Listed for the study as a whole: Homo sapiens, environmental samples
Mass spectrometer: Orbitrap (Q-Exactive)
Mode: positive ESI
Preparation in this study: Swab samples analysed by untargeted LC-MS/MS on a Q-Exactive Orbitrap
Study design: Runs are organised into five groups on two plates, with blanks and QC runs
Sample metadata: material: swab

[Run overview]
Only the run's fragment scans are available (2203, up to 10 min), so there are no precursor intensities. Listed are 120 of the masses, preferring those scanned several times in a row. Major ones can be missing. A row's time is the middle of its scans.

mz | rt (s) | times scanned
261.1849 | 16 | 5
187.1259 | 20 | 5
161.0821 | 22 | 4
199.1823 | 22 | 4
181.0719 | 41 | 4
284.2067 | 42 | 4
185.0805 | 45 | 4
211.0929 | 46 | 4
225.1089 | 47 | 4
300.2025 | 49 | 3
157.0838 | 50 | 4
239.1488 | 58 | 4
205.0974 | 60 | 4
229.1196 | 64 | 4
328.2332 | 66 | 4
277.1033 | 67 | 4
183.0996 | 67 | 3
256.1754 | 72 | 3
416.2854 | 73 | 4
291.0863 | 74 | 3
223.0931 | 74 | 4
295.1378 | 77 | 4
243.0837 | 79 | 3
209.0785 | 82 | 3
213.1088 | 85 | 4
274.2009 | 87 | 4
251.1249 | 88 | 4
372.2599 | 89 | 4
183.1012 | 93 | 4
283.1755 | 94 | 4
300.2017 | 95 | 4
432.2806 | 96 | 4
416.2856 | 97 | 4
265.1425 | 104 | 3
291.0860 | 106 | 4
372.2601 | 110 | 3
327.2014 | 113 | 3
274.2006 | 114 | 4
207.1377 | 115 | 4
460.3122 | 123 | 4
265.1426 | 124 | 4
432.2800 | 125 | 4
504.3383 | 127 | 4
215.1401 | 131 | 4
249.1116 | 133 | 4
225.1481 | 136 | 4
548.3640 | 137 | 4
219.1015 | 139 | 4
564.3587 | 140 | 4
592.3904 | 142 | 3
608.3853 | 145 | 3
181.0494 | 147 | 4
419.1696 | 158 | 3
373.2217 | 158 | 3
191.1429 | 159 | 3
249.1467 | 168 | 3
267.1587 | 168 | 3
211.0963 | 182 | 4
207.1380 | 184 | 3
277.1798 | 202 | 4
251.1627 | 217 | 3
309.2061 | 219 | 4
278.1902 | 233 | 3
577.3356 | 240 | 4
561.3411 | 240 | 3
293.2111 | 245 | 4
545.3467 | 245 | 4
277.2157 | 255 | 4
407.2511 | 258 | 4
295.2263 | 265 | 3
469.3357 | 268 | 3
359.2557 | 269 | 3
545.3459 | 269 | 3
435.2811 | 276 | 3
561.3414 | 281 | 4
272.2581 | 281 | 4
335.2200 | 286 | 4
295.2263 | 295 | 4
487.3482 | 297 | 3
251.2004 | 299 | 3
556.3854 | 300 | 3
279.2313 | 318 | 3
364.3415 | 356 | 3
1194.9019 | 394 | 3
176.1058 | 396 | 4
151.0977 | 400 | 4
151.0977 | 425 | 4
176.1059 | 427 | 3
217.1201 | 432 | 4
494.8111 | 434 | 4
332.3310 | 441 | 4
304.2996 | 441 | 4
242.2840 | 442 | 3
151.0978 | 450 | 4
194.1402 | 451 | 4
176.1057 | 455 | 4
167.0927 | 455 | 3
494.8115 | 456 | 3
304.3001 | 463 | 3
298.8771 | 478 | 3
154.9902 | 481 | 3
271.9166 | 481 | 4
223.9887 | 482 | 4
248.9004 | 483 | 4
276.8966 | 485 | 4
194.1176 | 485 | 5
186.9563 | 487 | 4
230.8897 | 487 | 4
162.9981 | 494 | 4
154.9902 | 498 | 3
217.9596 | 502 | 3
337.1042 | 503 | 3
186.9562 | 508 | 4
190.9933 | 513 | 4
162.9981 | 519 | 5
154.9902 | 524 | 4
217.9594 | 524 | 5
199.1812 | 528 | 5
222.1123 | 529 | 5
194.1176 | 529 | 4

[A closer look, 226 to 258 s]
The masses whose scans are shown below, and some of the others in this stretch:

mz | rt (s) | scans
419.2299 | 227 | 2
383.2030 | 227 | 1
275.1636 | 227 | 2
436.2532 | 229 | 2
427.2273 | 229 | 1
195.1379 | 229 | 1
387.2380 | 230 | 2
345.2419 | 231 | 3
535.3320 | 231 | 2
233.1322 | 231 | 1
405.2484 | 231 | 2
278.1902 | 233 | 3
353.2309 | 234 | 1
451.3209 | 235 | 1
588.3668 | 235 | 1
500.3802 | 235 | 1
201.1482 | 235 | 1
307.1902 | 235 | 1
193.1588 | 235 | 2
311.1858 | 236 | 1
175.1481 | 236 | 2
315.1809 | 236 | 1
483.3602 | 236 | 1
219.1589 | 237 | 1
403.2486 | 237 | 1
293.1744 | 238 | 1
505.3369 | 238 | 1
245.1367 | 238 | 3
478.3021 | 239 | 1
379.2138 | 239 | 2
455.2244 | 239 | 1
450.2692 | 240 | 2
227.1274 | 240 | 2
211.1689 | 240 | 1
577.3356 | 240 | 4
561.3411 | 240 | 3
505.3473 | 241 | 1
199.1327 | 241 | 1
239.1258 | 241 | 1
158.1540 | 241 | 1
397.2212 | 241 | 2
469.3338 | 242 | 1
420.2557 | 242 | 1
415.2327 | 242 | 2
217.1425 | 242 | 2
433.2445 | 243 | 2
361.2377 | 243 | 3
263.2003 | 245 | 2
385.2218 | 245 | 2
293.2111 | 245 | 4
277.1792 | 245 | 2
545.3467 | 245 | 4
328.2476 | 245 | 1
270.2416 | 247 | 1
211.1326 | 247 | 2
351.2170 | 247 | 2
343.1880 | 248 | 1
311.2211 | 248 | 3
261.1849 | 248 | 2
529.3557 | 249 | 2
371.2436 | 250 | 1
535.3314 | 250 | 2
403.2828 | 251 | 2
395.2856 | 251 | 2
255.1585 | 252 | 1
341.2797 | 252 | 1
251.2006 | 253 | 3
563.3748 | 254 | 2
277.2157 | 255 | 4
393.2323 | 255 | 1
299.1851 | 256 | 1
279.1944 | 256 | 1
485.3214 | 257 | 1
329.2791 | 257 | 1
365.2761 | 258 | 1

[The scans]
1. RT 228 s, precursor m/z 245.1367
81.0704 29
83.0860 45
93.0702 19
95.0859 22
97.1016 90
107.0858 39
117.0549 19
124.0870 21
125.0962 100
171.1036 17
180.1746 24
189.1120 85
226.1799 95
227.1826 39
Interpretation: Small ions: 124.0870 C6H10N3+, 117.0549 C5H9O3+, 107.0858 C8H11+, 95.0859 C7H11+, 93.0702 C7H9+, 83.0860 C6H11+, 81.0704 C6H9+. Formula: undetermined. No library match.

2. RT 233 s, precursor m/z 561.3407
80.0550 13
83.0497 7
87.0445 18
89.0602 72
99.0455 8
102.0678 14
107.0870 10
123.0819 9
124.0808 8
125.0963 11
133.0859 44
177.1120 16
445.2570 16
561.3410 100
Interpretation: Likely formula C30H50O8 ([M+Na]+, ion C30H50NaO8+). A better scan would help confirm this. (p = 0.71).
Annotated peaks:
  83.0497 C5H7O+
  87.0445 C4H7O2+
  125.0963 C8H13O+
  445.2570 C24H38NaO6+
  561.3410 C30H50NaO8+ (precursor)

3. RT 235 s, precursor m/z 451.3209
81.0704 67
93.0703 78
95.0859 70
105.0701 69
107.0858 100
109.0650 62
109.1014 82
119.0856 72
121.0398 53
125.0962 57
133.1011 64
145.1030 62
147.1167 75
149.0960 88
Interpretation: The ion is C30H43O3+. A better scan would help confirm this. (p = 0.94).
Annotated peaks:
  81.0704 C6H9+
  93.0703 C7H9+
  95.0859 C7H11+
  105.0701 C8H9+
  107.0858 C8H11+
  109.0650 C7H9O+
  109.1014 C8H13+
  119.0856 C9H11+
  125.0962 C8H13O+
  133.1011 C10H13+
  147.1167 C11H15+
  149.0960 C10H13O+

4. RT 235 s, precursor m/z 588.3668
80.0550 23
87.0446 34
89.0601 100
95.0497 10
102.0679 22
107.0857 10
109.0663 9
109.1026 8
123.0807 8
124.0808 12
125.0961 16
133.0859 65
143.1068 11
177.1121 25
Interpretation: Ion formula probably C40H47N2O2+. What was isolated is the M+1 isotope of that ion. (p = 0.60)

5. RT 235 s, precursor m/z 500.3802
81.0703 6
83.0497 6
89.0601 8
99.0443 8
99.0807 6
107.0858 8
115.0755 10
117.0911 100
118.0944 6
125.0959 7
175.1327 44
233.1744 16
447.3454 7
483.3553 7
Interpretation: Likely PPG (8), CC(O)COC(C)COC(C)COC(C)COC(C)COC(C)COC(C)COC(C)CO (C24H50O9, [M+NH4]+). (p = 0.72). Class: Organooxygen compounds.
Ranked candidates for C24H50O9 [M+NH4]+:
  PPG (8), CC(O)COC(C)COC(C)COC(C)COC(C)COC(C)COC(C)COC(C)CO: 0.72
  OCCCOCCCOCCCOCCCOCCCOCCCOCCCOCCCO: 0.05
  CC(O)COC(C)COC(C)COC(C)COCC(C)OCC(C)OCC(C)OCC(C)O: 0.04
  something else: 0.19
Annotated peaks:
  81.0703 C6H9+
  83.0497 C5H7O+
  89.0601 C4H9O2+ (*COC(C)CO)
  99.0443 C5H7O2+
  99.0807 C6H11O+
  107.0858 C8H11+
  115.0755 C6H11O2+
  117.0911 C6H13O2+
  125.0959 C8H13O+
  175.1327 C9H19O3+
  233.1744 C12H25O4+
  483.3553 C24H51O9+ loss of NH3

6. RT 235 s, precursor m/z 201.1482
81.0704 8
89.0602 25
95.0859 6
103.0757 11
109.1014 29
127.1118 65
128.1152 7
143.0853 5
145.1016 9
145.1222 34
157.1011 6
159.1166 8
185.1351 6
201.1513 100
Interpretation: Candidate ion formulas, none certain: C11H21O3+, score 0.69. Top candidate: [M+H]+ of C11H20O3. Assuming C11H21O3+: fragments: 145.1222 C8H17O2+, 127.1118 C8H15O+, 109.1014 C8H13+, 103.0757 C5H11O2+, 95.0859 C7H11+, 81.0704 C6H9+. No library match.

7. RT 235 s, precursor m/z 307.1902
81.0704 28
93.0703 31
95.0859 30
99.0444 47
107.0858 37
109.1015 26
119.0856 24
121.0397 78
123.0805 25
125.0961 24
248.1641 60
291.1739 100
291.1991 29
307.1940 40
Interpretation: Ion formula probably C18H27O4+. (p = 0.52).
Annotated peaks:
  81.0704 C6H9+
  93.0703 C7H9+
  95.0859 C7H11+
  99.0444 C5H7O2+
  107.0858 C8H11+
  109.1015 C8H13+
  119.0856 C9H11+
  125.0961 C8H13O+
  307.1940 C18H27O4+ (precursor)

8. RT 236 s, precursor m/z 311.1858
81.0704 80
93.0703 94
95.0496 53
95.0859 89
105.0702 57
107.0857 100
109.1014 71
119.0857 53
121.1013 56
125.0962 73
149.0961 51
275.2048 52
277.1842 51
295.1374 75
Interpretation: The ion is C17H27O5+. This ion alone may not settle the call. (p = 0.96).
Annotated peaks:
  81.0704 C6H9+
  93.0703 C7H9+
  95.0496 C6H7O+
  95.0859 C7H11+
  105.0702 C8H9+
  107.0857 C8H11+
  109.1014 C8H13+
  119.0857 C9H11+
  121.1013 C9H13+
  125.0962 C8H13O+
  149.0961 C10H13O+

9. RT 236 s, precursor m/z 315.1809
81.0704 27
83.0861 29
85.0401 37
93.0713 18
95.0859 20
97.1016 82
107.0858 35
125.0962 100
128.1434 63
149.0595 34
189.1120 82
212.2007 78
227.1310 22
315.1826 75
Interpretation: Ion formula probably C16H27O6+. A better scan would help confirm this. (p = 0.76).
Annotated peaks:
  81.0704 C6H9+
  83.0861 C6H11+
  95.0859 C7H11+
  97.1016 C7H13+
  107.0858 C8H11+
  125.0962 C8H13O+
  149.0595 C9H9O2+
  189.1120 C9H17O4+
  315.1826 C16H27O6+ (precursor)

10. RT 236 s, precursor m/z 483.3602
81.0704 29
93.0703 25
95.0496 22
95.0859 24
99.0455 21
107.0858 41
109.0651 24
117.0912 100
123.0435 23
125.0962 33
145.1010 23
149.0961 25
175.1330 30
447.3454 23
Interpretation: Small ions: 145.1010 C11H13+, 109.0651 C7H9O+, 107.0858 C8H11+, 95.0859 C7H11+, 95.0496 C6H7O+, 93.0703 C7H9+, 81.0704 C6H9+. Formula: undetermined. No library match.

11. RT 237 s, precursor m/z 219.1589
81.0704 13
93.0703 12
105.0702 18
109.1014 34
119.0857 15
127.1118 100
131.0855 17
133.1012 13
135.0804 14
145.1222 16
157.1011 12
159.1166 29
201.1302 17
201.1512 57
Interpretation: Likely formula C11H22O4 ([M+H]+, ion C11H23O4+). (p = 0.95).
Annotated peaks:
  81.0704 C6H9+
  93.0703 C7H9+
  105.0702 C8H9+
  109.1014 C8H13+
  119.0857 C9H11+
  127.1118 C8H15O+ loss of C3H8O3
  131.0855 C10H11+
  133.1012 C10H13+
  135.0804 C9H11O+
  145.1222 C8H17O2+ loss of C3H6O2

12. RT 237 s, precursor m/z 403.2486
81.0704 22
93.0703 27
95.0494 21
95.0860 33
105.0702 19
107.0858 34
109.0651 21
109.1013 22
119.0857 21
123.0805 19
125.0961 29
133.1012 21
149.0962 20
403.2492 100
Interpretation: The ion is best explained as C24H35O5+.
Annotated peaks:
  81.0704 C6H9+
  93.0703 C7H9+
  95.0494 C6H7O+
  95.0860 C7H11+
  105.0702 C8H9+
  107.0858 C8H11+
  109.0651 C7H9O+
  109.1013 C8H13+
  119.0857 C9H11+
  125.0961 C8H13O+
  133.1012 C10H13+
  149.0962 C10H13O+
  403.2492 C24H35O5+ (precursor)

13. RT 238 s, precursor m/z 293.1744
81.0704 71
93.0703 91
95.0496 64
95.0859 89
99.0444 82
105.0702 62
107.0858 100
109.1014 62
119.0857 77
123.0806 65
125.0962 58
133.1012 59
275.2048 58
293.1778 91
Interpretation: Candidate ion formulas, none certain: C17H25O4+, score 0.76. Top candidate: [M+H]+ of C17H24O4. Assuming C17H25O4+: peaks explained: 133.1012 C10H13+, 125.0962 C8H13O+, 119.0857 C9H11+, 109.1014 C8H13+, 107.0858 C8H11+, 105.0702 C8H9+, 99.0444 C5H7O2+, 95.0859 C7H11+, 95.0496 C6H7O+, 93.0703 C7H9+, 81.0704 C6H9+. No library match. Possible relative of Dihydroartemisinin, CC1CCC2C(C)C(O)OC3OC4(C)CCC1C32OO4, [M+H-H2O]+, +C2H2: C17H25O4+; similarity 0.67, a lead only.

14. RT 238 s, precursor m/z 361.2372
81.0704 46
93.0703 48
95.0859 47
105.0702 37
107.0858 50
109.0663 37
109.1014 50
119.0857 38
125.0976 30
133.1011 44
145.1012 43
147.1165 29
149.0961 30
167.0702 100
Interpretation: The ion is C22H33O4+. (p = 0.99).
Annotated peaks:
  81.0704 C6H9+
  93.0703 C7H9+
  95.0859 C7H11+
  105.0702 C8H9+
  107.0858 C8H11+
  109.1014 C8H13+
  119.0857 C9H11+
  133.1011 C10H13+
  145.1012 C11H13+
  147.1165 C11H15+
  149.0961 C10H13O+
  167.0702 C9H11O3+

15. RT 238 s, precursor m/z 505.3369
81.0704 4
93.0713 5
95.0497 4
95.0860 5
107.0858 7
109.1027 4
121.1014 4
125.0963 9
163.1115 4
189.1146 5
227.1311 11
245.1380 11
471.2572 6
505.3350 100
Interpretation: Elutes with scan 5, and the two masses fit one molecule, C24H50O9, as [M+NH4]+ there and [M+Na]+ here. That would make the ion C24H50NaO9+.
Annotated peaks:
  81.0704 C6H9+
  95.0497 C6H7O+
  95.0860 C7H11+
  107.0858 C8H11+
  121.1014 C9H13+
  125.0963 C8H13O+
  163.1115 C11H15O+
  245.1380 C12H21O5+
  505.3350 C24H50NaO9+ (precursor)

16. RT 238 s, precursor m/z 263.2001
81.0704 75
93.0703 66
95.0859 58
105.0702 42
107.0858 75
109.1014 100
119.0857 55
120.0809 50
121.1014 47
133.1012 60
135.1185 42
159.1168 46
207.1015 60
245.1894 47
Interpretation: Losses from the precursor: H2O to 245.1894. Candidate ion formulas, none certain: C17H27O2+, score 0.88. Assuming C17H27O2+: fragment formulas: 245.1894 C17H25O+, 159.1168 C12H15+, 133.1012 C10H13+, 121.1014 C9H13+, 119.0857 C9H11+, 109.1014 C8H13+, 107.0858 C8H11+, 105.0702 C8H9+, 95.0859 C7H11+, 93.0703 C7H9+, 81.0704 C6H9+. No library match.

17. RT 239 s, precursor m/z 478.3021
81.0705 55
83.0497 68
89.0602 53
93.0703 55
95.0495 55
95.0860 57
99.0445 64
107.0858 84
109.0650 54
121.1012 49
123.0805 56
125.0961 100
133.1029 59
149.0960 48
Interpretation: Ion formula probably C23H44NO9+. (p = 0.58).
Annotated peaks:
  81.0705 C6H9+
  83.0497 C5H7O+
  89.0602 C4H9O2+
  93.0703 C7H9+
  95.0495 C6H7O+
  95.0860 C7H11+
  99.0445 C5H7O2+
  107.0858 C8H11+
  109.0650 C7H9O+
  121.1012 C9H13+
  125.0961 C8H13O+
  149.0960 C10H13O+

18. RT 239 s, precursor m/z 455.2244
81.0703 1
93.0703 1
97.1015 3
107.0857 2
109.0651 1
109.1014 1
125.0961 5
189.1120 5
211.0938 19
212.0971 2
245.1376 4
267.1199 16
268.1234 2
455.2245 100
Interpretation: Ion formula probably C21H36NaO9+.
Annotated peaks:
  81.0703 C6H9+
  93.0703 C7H9+
  97.1015 C7H13+
  107.0857 C8H11+
  109.0651 C7H9O+
  109.1014 C8H13+
  125.0961 C8H13O+
  189.1120 C9H17O4+
  211.0938 C9H16NaO4+
  267.1199 C12H20NaO5+
  455.2245 C21H36NaO9+ (precursor)

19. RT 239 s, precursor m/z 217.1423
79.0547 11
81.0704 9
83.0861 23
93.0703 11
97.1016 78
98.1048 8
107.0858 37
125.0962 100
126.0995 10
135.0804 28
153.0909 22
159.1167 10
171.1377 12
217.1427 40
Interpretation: [M+H]+ of C11H20O4; best candidate, uncertain: azelaic acid monoethyl ester, CCOC(=O)CCCCCCCC(=O)O. (p = 0.55).
Ranked candidates for C11H20O4 [M+H]+:
  azelaic acid monoethyl ester, CCOC(=O)CCCCCCCC(=O)O: 0.55
  Undecanedioic acid, O=C(O)CCCCCCCCCC(=O)O: 0.03
  something else: 0.42
Annotated peaks:
  79.0547 C6H7+
  81.0704 C6H9+
  83.0861 C6H11+
  93.0703 C7H9+
  97.1016 C7H13+
  107.0858 C8H11+
  125.0962 C8H13O+ loss of C3H8O3
  135.0804 C9H11O+
  153.0909 C9H13O2+
  171.1377 C10H19O2+ loss of CH2O2
  217.1427 C11H21O4+ (precursor)

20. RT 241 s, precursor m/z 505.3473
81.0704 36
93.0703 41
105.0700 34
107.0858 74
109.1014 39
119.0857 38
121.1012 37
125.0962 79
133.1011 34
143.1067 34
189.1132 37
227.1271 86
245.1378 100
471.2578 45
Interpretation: Small ions: 133.1011 C10H13+, 121.1012 C9H13+, 119.0857 C9H11+, 109.1014 C8H13+, 107.0858 C8H11+, 105.0700 C8H9+, 93.0703 C7H9+, 81.0704 C6H9+. Candidate ion formulas, none certain: C25H49N2O8+, score 0.21. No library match.

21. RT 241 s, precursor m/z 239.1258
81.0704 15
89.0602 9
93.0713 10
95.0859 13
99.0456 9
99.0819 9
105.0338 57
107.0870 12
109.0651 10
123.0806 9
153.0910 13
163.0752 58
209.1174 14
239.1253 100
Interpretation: Likely formula C11H20O4 ([M+Na]+, ion C11H20NaO4+). This ion alone may not settle the call. (p = 0.88).
Annotated peaks:
  81.0704 C6H9+
  89.0602 C4H9O2+
  95.0859 C7H11+
  105.0338 C7H5O+
  109.0651 C7H9O+
  153.0910 C9H13O2+
  239.1253 C11H20NaO4+ (precursor)

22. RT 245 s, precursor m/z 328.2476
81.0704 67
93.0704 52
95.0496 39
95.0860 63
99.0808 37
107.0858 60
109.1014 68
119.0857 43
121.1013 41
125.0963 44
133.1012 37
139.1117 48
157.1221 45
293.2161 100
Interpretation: Likely formula C18H33NO4 ([M+H]+, ion C18H34NO4+). (p = 0.71).
Annotated peaks:
  81.0704 C6H9+
  93.0704 C7H9+
  95.0496 C6H7O+
  95.0860 C7H11+
  99.0808 C6H11O+
  107.0858 C8H11+
  109.1014 C8H13+
  119.0857 C9H11+
  121.1013 C9H13+
  125.0963 C8H13O+
  133.1012 C10H13+
  139.1117 C9H15O+
  157.1221 C9H17O2+

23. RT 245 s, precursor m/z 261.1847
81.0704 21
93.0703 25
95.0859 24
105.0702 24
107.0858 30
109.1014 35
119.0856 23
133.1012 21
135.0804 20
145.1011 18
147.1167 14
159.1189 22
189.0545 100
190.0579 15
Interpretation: The ion is C17H25O2+. (p = 1.00).
Annotated peaks:
  81.0704 C6H9+
  93.0703 C7H9+
  95.0859 C7H11+
  105.0702 C8H9+
  107.0858 C8H11+
  109.1014 C8H13+
  119.0856 C9H11+
  133.1012 C10H13+
  135.0804 C9H11O+
  145.1011 C11H13+
  147.1167 C11H15+

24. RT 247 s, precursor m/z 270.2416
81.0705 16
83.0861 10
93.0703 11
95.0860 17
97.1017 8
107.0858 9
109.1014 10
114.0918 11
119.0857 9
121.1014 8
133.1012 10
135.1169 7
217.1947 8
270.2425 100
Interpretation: The ion is C16H32NO2+. (p = 0.99).
Annotated peaks:
  81.0705 C6H9+
  83.0861 C6H11+
  93.0703 C7H9+
  95.0860 C7H11+
  97.1017 C7H13+
  107.0858 C8H11+
  109.1014 C8H13+
  114.0918 C6H12NO+
  119.0857 C9H11+
  121.1014 C9H13+
  133.1012 C10H13+
  135.1169 C10H15+
  217.1947 C16H25+ loss of 2 H2O + NH3
  270.2425 C16H32NO2+ (precursor)

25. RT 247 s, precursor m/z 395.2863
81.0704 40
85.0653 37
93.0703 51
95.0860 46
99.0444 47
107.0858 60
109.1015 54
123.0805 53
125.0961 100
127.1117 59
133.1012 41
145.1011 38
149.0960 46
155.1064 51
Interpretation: Small ions: 145.1011 C11H13+, 133.1012 C10H13+, 109.1015 C8H13+, 107.0858 C8H11+, 99.0444 C5H7O2+, 95.0860 C7H11+, 93.0703 C7H9+, 85.0653 C5H9O+, 81.0704 C6H9+. Formula: undetermined. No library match.

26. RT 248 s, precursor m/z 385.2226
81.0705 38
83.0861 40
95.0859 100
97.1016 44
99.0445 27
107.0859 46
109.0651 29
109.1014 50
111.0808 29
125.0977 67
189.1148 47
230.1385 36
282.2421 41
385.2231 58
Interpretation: Ion formula probably C20H33O7+. This ion alone may not settle the call. (p = 0.60).
Annotated peaks:
  81.0705 C6H9+
  83.0861 C6H11+
  95.0859 C7H11+
  97.1016 C7H13+
  99.0445 C5H7O2+
  107.0859 C8H11+
  109.0651 C7H9O+
  109.1014 C8H13+
  111.0808 C7H11O+
  385.2231 C20H33O7+ (precursor)

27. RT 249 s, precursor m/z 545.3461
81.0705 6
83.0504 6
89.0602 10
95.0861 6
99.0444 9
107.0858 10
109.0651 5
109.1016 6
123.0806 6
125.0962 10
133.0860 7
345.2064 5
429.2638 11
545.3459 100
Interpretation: Candidate ion formulas, none certain: C32H49O7+, score 0.66. Assuming C32H49O7+: assigned product ions: 429.2638 C26H37O5+, 345.2064 C21H29O4+, 125.0962 C8H13O+, 109.1016 C8H13+, 109.0651 C7H9O+, 107.0858 C8H11+, 99.0444 C5H7O2+, 95.0861 C7H11+, 81.0705 C6H9+. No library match.

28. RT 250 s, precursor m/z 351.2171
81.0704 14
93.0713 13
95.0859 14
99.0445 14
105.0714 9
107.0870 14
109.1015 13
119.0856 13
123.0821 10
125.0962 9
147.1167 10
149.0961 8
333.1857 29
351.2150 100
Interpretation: Ion formula probably C20H31O5+. (p = 0.75).
Annotated peaks:
  81.0704 C6H9+
  95.0859 C7H11+
  99.0445 C5H7O2+
  109.1015 C8H13+
  119.0856 C9H11+
  125.0962 C8H13O+
  147.1167 C11H15+
  149.0961 C10H13O+
  351.2150 C20H31O5+ (precursor)

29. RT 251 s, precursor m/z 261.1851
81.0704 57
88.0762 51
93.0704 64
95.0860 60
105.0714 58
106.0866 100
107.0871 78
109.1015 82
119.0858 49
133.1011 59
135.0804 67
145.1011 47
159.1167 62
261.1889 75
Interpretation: Small ions: 159.1167 C12H15+, 145.1011 C11H13+, 133.1011 C10H13+, 119.0858 C9H11+, 109.1015 C8H13+, 95.0860 C7H11+, 93.0704 C7H9+, 81.0704 C6H9+. Formula: undetermined. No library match.

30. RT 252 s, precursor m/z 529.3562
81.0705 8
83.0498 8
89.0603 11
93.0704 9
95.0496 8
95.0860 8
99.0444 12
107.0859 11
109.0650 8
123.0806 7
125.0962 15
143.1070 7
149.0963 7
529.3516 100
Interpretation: Small ions: 143.1070 C8H15O2+, 107.0859 C8H11+, 99.0444 C5H7O2+, 95.0860 C7H11+, 95.0496 C6H7O+, 93.0704 C7H9+, 89.0603 C4H9O2+, 83.0498 C5H7O+, 81.0705 C6H9+. Often a marker: 89.0603 (polyethylene glycol unit); isomers are possible. Candidate ion formulas, none certain: C29H53O6S+, score 0.19; C25H53O11+, score 0.09. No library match.

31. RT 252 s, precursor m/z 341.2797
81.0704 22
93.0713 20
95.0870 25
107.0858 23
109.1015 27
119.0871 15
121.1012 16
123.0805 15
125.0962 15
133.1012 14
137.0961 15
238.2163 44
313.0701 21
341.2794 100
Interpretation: Ion formula probably C19H37N2O3+. This ion alone may not settle the call. (p = 0.78).
Annotated peaks:
  81.0704 C6H9+
  107.0858 C8H11+
  109.1015 C8H13+
  121.1012 C9H13+
  125.0962 C8H13O+
  133.1012 C10H13+
  137.0961 C9H13O+
  238.2163 C15H28NO+
  341.2794 C19H37N2O3+ (precursor)

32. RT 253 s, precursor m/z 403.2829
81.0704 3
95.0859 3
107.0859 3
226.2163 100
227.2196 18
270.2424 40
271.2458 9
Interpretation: Ion formula probably C20H39N2O6+. (p = 0.67).
Ranked candidates for C20H38N2O6 [M+H]+:
  CCCCCCCCCCCC(=O)N(CCO)CCN(CC(=O)O)CC(=O)O: 0.28
  CCCCCCCCCCCC(=O)NCCN(CCOCC(=O)O)CC(=O)O: 0.10
  something else: 0.62
Annotated peaks:
  226.2163 C14H28NO+
  270.2424 C16H32NO2+

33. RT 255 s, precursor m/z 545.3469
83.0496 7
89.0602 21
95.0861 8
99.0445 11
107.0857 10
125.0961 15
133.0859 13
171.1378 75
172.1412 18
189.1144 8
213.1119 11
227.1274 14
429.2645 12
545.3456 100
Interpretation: Candidate ion formulas, none certain: C32H49O7+, score 0.68. Assuming C32H49O7+: fragment formulas: 429.2645 C26H37O5+, 227.1274 C12H19O4+, 213.1119 C11H17O4+, 171.1378 C10H19O2+, 125.0961 C8H13O+, 107.0857 C8H11+, 99.0445 C5H7O2+, 95.0861 C7H11+, 83.0496 C5H7O+. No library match.

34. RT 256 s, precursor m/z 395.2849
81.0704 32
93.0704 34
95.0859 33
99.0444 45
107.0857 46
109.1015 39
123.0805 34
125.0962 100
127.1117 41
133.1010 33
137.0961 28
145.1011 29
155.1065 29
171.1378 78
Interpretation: Small ions: 145.1011 C11H13+, 133.1010 C10H13+, 109.1015 C8H13+, 107.0857 C8H11+, 99.0444 C5H7O2+, 95.0859 C7H11+, 93.0704 C7H9+, 81.0704 C6H9+. Formula: undetermined. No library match.

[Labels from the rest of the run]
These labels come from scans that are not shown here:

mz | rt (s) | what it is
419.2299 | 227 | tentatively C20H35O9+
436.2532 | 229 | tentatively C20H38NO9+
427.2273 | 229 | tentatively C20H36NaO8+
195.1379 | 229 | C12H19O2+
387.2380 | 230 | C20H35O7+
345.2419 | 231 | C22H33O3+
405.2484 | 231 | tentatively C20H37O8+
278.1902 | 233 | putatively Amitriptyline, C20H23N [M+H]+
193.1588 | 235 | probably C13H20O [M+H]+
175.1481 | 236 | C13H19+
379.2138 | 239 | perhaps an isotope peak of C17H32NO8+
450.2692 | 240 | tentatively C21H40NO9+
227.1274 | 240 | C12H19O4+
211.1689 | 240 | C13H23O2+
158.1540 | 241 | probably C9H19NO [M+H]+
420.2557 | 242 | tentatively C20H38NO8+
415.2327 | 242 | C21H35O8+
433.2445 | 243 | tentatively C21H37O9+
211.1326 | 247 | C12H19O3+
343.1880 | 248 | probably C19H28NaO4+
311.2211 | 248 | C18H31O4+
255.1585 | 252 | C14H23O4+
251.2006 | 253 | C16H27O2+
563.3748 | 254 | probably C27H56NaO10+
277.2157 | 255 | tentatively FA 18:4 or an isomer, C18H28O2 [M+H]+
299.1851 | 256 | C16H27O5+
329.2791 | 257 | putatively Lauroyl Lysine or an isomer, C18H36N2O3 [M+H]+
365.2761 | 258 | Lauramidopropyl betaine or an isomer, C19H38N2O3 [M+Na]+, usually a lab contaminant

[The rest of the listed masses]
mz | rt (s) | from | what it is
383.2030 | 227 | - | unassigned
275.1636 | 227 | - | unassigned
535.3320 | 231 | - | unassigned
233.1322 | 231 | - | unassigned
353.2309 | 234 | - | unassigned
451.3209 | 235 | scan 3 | probably C30H43O3+
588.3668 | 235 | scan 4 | perhaps an isotope peak of C40H47N2O2+
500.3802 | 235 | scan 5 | likely PPG (8), C24H50O9 [M+NH4]+, usually a lab contaminant
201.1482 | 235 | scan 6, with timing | probably [M+H-H2O]+ of the molecule that gives 219.1589 (C11H22O4)
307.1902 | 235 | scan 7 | tentatively C18H27O4+
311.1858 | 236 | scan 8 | probably C17H27O5+
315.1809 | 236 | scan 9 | tentatively C16H27O6+
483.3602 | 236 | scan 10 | unassigned
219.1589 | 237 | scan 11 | probably C11H22O4 [M+H]+
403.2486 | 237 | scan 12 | C24H35O5+
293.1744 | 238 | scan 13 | unassigned
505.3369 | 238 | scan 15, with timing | probably [M+Na]+ of the molecule that gives 500.3802 (likely PPG (8)), usually a lab contaminant
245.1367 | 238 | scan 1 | unassigned
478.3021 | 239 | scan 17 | tentatively C23H44NO9+
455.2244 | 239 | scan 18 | tentatively C21H36NaO9+
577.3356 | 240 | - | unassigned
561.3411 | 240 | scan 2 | probably C30H50O8 [M+Na]+
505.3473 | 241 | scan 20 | unassigned
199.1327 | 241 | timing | probably [M+H-H2O]+ of the molecule that gives 217.1425 (tentatively azelaic acid monoethyl ester)
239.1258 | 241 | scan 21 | probably C11H20O4 [M+Na]+
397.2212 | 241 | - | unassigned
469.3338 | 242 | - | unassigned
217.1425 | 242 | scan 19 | tentatively azelaic acid monoethyl ester, C11H20O4 [M+H]+
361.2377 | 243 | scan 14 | C22H33O4+
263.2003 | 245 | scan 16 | unassigned
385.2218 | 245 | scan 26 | tentatively C20H33O7+
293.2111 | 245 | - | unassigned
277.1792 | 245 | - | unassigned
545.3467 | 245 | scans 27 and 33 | unassigned
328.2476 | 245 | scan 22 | probably C18H33NO4 [M+H]+
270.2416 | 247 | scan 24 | C16H32NO2+
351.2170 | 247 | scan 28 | tentatively C20H31O5+
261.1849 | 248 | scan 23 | C17H25O2+
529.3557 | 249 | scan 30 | unassigned
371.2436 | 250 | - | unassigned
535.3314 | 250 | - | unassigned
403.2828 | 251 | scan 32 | tentatively C20H39N2O6+
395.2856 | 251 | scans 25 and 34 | unassigned
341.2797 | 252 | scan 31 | tentatively C19H37N2O3+
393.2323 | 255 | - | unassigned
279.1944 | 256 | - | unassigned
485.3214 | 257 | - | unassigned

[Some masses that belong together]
- At 235 s, 2 masses probably come from one molecule, likely PPG (8) (C24H50O9), usually a lab contaminant: 500.3802 [M+NH4]+ and 505.3369 [M+Na]+.
- At 237 s, 2 masses probably come from one molecule, C11H22O4: 219.1589 [M+H]+ and 201.1482 [M+H-H2O]+.
- At 242 s, 2 masses probably come from one molecule, tentatively azelaic acid monoethyl ester (C11H20O4): 217.1425 [M+H]+ and 199.1327 [M+H-H2O]+.